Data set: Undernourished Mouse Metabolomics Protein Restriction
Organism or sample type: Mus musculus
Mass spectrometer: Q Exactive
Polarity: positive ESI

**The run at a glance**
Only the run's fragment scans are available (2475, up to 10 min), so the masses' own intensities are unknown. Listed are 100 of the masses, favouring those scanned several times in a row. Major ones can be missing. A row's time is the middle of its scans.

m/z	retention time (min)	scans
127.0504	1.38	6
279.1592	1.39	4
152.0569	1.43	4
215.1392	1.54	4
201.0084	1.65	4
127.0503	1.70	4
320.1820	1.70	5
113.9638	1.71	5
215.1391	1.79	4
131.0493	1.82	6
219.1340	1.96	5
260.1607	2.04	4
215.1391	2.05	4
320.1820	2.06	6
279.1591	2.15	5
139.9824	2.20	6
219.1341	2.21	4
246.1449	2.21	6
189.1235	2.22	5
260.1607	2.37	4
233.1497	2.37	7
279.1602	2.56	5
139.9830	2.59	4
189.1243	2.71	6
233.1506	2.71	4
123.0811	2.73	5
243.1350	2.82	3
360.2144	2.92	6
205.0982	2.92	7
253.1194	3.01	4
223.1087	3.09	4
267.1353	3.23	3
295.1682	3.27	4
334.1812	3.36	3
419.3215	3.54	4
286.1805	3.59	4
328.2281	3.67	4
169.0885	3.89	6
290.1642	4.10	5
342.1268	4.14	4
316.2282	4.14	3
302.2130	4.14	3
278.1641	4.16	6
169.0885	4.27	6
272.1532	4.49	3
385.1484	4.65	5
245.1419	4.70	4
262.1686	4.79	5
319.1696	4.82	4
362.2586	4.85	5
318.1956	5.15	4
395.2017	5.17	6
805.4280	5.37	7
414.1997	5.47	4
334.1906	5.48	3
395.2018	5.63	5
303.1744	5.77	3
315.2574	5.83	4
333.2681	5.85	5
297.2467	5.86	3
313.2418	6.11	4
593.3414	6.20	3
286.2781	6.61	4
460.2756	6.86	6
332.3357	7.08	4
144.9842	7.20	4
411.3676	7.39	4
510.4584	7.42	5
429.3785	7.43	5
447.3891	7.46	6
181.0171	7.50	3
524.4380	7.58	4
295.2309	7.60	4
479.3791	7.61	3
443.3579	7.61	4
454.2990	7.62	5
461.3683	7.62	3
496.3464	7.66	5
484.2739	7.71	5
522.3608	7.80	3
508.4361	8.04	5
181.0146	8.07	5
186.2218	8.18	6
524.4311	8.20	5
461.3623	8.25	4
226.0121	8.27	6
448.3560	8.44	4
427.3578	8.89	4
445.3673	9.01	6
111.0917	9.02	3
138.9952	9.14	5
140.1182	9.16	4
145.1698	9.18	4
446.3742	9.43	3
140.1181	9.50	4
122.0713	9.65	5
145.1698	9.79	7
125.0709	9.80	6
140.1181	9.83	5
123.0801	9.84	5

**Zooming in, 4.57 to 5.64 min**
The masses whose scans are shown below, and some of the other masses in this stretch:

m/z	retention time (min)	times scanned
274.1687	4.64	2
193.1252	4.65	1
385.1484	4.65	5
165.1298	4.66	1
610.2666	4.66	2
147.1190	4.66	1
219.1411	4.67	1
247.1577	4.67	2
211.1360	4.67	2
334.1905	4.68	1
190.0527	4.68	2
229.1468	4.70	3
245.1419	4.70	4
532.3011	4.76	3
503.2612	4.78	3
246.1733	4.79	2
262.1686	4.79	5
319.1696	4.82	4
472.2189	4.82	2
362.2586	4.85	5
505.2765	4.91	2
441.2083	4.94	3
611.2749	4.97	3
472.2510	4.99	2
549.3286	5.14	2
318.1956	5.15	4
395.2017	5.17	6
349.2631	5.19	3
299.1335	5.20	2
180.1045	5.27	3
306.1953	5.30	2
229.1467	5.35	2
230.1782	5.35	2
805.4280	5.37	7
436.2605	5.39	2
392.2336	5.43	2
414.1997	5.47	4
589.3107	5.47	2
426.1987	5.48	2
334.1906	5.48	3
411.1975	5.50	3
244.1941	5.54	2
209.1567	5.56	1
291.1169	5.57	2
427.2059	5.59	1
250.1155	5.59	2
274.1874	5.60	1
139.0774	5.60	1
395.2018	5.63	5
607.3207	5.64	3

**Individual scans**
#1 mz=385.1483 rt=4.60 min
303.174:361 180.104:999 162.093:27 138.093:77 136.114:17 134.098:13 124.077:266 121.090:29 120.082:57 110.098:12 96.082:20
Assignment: Best ion formula, uncertain: C16H26NaO9+. Another ion of the same compound would help confirm this. Some main peaks are unassigned, so the spectrum may be mixed.

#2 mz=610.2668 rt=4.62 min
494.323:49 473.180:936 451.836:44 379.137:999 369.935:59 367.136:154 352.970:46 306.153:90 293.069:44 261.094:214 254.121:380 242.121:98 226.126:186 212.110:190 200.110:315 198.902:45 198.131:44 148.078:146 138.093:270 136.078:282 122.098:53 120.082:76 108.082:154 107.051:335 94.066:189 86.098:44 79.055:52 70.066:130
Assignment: Low-mass fragments fit 108.082 C7H10N+, 94.066 C6H8N+, 79.055 C6H7+, 70.066 C4H8N+.

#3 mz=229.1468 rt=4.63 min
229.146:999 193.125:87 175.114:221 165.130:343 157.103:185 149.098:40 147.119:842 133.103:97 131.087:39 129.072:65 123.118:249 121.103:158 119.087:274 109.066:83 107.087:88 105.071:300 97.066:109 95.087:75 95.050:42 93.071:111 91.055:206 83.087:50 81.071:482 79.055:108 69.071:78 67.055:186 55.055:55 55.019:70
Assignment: Mass differences fit 2 H2O to 193.125, 3 H2O to 175.114, CH2O2 + H2O to 165.130. Low-mass fragments fit 107.087 C8H11+, 95.087 C7H11+, 93.071 C7H9+, 83.087 C6H11+, 81.071 C6H9+, 79.055 C6H7+, 69.071 C5H9+, 67.055 C5H7+, 55.055 C4H7+.

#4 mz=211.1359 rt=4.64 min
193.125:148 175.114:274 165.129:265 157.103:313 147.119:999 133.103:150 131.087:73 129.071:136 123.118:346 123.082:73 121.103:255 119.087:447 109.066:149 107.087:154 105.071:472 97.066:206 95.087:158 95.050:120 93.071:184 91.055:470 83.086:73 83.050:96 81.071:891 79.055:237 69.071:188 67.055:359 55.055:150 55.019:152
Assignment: Mass differences fit 2 H2O to 175.114, CH2O2 to 165.129, 3 H2O to 157.103, CH2O2 + H2O to 147.119. Low-mass fragments fit 107.087 C8H11+, 97.066 C6H9O+, 95.087 C7H11+, 95.050 C6H7O+, 93.071 C7H9+, 91.055 C7H7+. Commonly read as 91.055 (benzyl or tropylium), though other structures fit.

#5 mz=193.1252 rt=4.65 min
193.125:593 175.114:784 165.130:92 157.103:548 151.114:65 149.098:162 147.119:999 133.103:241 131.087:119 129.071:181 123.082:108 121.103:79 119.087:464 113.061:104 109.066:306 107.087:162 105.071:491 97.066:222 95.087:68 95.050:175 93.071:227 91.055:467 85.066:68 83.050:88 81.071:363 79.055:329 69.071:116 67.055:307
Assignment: Mass differences fit H2O to 175.114, 2 H2O to 157.103, CH2O2 to 147.119, C2H4O2 to 133.103. Low-mass fragments fit 121.103 C9H13+, 107.087 C8H11+, 97.066 C6H9O+, 95.087 C7H11+, 95.050 C6H7O+, 93.071 C7H9+, 91.055 C7H7+, 85.066 C5H9O+, 83.050 C5H7O+, 81.071 C6H9+, 79.055 C6H7+, 69.071 C5H9+. Commonly read as 91.055 (benzyl or tropylium), though other structures fit.

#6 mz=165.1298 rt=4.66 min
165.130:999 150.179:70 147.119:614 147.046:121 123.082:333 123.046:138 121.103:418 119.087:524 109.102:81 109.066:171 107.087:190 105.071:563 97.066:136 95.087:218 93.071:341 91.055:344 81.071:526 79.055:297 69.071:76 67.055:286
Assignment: Mass differences fit H2O to 147.119, C3H6 to 123.082, C2H6O to 119.087, C4H8 to 109.066. Low-mass fragments fit 109.102 C8H13+, 107.087 C8H11+, 95.087 C7H11+, 93.071 C7H9+, 91.055 C7H7+, 81.071 C6H9+, 79.055 C6H7+, 69.071 C5H9+, 67.055 C5H7+. Commonly read as 91.055 (benzyl or tropylium), though other structures fit.

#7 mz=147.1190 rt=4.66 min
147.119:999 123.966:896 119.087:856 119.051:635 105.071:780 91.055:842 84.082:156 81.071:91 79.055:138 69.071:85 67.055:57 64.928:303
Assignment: Mass differences fit C2H4 to 119.087, C3H6 to 105.071, C4H8 to 91.055, C5H8 to 79.055. Low-mass fragments fit 91.055 C7H7+, 81.071 C6H9+, 79.055 C6H7+, 69.071 C5H9+, 67.055 C5H7+. Commonly read as 91.055 (benzyl or tropylium), though other structures fit.

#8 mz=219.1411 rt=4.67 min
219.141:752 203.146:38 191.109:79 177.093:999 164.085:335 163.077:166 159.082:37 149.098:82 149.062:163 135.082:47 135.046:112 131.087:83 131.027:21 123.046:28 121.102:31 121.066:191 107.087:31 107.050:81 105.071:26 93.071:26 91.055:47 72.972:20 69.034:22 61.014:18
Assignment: Ranked ion formulas (unconfirmed): C11H23O2S+, score 0.31. Mass differences fit C3H6 to 177.093, C4H8 to 163.077. Low-mass fragments fit 107.050 C7H7O+.

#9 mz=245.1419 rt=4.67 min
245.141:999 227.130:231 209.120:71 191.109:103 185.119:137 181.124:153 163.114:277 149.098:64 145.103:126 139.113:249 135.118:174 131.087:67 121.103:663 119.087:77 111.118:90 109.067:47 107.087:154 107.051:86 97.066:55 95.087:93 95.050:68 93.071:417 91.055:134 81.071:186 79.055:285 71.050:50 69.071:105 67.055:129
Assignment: Mass differences fit H2O to 227.130, 2 H2O to 209.120, 3 H2O to 191.109, C2H4O2 to 185.119. Low-mass fragments fit 107.087 C8H11+, 95.087 C7H11+, 95.050 C6H7O+, 93.071 C7H9+, 81.071 C6H9+, 79.055 C6H7+, 71.050 C4H7O+, 69.071 C5H9+, 67.055 C5H7+.

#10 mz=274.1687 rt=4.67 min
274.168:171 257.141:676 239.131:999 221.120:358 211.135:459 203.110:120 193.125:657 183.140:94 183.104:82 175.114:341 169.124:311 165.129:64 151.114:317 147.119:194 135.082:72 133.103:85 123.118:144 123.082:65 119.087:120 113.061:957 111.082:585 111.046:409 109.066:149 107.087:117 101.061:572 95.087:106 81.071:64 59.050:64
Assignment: Mass differences fit NH3 to 257.141, H2O + NH3 to 239.131. Low-mass fragments fit 107.087 C8H11+, 81.071 C6H9+, 59.050 C3H7O+.

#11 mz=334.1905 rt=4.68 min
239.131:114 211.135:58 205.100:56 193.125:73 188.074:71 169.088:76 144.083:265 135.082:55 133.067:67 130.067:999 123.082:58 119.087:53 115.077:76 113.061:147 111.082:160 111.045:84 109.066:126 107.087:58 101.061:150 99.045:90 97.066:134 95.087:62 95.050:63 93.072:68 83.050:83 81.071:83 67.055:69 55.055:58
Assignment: Low-mass fragments fit 111.082 C7H11O+, 111.045 C6H7O2+, 109.066 C7H9O+, 107.087 C8H11+, 101.061 C5H9O2+, 99.045 C5H7O2+, 95.087 C7H11+, 95.050 C6H7O+, 83.050 C5H7O+, 81.071 C6H9+, 67.055 C5H7+, 55.055 C4H7+.

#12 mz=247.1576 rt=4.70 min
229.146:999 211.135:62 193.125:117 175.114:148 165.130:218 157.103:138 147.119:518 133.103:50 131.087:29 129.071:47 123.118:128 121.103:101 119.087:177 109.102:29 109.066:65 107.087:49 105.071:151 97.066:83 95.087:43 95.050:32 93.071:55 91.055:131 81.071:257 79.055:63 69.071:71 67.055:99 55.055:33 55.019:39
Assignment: Mass differences fit H2O to 229.146, 3 H2O to 193.125. Low-mass fragments fit 81.071 C6H9+, 69.071 C5H9+, 67.055 C5H7+.

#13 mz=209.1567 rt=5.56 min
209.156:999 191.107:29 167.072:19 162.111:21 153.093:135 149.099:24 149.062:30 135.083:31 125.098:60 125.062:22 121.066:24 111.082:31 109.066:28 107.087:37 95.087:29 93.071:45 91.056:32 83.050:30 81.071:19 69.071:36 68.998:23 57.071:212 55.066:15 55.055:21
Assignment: Mass differences fit C4H8 to 153.093. Low-mass fragments fit 109.066 C7H9O+, 107.087 C8H11+.

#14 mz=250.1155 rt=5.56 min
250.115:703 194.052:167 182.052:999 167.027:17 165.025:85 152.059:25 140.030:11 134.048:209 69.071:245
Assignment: Mass differences fit C4H8 to 194.052, C5H8 to 182.052. Low-mass fragments fit 69.071 C5H9+.

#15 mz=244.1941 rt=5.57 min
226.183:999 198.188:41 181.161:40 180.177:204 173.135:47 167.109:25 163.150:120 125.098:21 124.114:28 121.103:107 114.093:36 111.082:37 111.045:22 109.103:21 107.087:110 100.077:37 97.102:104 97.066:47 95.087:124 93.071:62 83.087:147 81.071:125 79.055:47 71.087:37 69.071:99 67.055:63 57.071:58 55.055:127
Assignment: Mass differences fit H2O to 226.183, CH2O2 + H2O to 180.177.

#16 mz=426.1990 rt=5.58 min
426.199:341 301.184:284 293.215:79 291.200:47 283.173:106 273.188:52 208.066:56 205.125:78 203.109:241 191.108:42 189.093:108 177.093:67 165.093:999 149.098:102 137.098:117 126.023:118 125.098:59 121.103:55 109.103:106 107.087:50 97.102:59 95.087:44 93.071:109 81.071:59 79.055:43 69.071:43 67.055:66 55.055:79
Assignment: Low-mass fragments fit 107.087 C8H11+, 97.102 C7H13+, 93.071 C7H9+, 81.071 C6H9+, 67.055 C5H7+, 55.055 C4H7+.

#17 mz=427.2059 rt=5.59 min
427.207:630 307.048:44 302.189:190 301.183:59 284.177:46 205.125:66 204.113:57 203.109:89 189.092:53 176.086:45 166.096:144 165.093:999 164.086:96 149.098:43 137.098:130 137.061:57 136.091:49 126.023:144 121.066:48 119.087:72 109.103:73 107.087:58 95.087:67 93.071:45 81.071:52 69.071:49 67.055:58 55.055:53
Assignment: Best ion formula, uncertain: C20H31N2O8+. This spectrum alone may not be enough to confirm it. Some main peaks are unassigned, so the spectrum may be mixed.

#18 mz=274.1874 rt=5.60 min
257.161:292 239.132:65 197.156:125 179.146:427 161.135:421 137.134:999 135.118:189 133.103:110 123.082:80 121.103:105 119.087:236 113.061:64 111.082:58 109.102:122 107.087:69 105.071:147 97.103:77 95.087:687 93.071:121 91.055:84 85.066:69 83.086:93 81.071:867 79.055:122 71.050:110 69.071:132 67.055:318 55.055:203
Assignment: Mass differences fit NH3 to 257.161. Low-mass fragments fit 71.050 C4H7O+, 69.071 C5H9+, 67.055 C5H7+, 55.055 C4H7+.

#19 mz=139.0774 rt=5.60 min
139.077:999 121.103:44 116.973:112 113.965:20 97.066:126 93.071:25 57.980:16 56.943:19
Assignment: Mass differences fit C2H2O to 97.066, CH2O2 to 93.071. Low-mass fragments fit 97.066 C6H9O+, 93.071 C7H9+.

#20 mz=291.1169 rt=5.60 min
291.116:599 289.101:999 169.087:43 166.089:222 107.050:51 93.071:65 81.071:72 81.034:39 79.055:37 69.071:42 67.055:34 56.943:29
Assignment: Best ion formula, uncertain: C15H19N2O2S+.

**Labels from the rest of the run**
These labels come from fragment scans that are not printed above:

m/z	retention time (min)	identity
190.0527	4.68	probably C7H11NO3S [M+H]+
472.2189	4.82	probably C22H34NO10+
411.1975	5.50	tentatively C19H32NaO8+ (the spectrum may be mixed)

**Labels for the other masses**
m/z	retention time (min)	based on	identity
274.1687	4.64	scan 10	unknown
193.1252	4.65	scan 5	unknown
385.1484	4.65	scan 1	tentatively C16H26NaO9+ (the spectrum may be mixed)
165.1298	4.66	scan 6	unknown
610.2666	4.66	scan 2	unknown
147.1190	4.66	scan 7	unknown
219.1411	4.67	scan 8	unknown
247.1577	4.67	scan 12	unknown
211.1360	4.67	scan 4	unknown
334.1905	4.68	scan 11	unknown
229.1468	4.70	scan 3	unknown
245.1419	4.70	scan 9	unknown
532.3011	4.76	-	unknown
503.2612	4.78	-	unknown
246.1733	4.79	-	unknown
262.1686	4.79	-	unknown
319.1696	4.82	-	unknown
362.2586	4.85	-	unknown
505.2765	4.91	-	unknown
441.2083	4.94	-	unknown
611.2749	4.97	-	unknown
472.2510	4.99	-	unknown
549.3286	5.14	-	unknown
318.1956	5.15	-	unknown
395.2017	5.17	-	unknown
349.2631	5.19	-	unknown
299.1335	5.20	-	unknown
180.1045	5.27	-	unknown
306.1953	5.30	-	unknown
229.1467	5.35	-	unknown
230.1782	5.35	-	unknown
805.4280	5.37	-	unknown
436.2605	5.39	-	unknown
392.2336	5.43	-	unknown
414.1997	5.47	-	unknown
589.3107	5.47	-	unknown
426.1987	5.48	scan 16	unknown
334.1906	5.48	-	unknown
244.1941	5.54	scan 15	unknown
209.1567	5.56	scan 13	unknown
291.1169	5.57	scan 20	tentatively C15H19N2O2S+
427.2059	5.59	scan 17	tentatively C20H31N2O8+ (the spectrum may be mixed)
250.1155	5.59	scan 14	unknown
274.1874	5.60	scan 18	unknown
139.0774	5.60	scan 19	unknown
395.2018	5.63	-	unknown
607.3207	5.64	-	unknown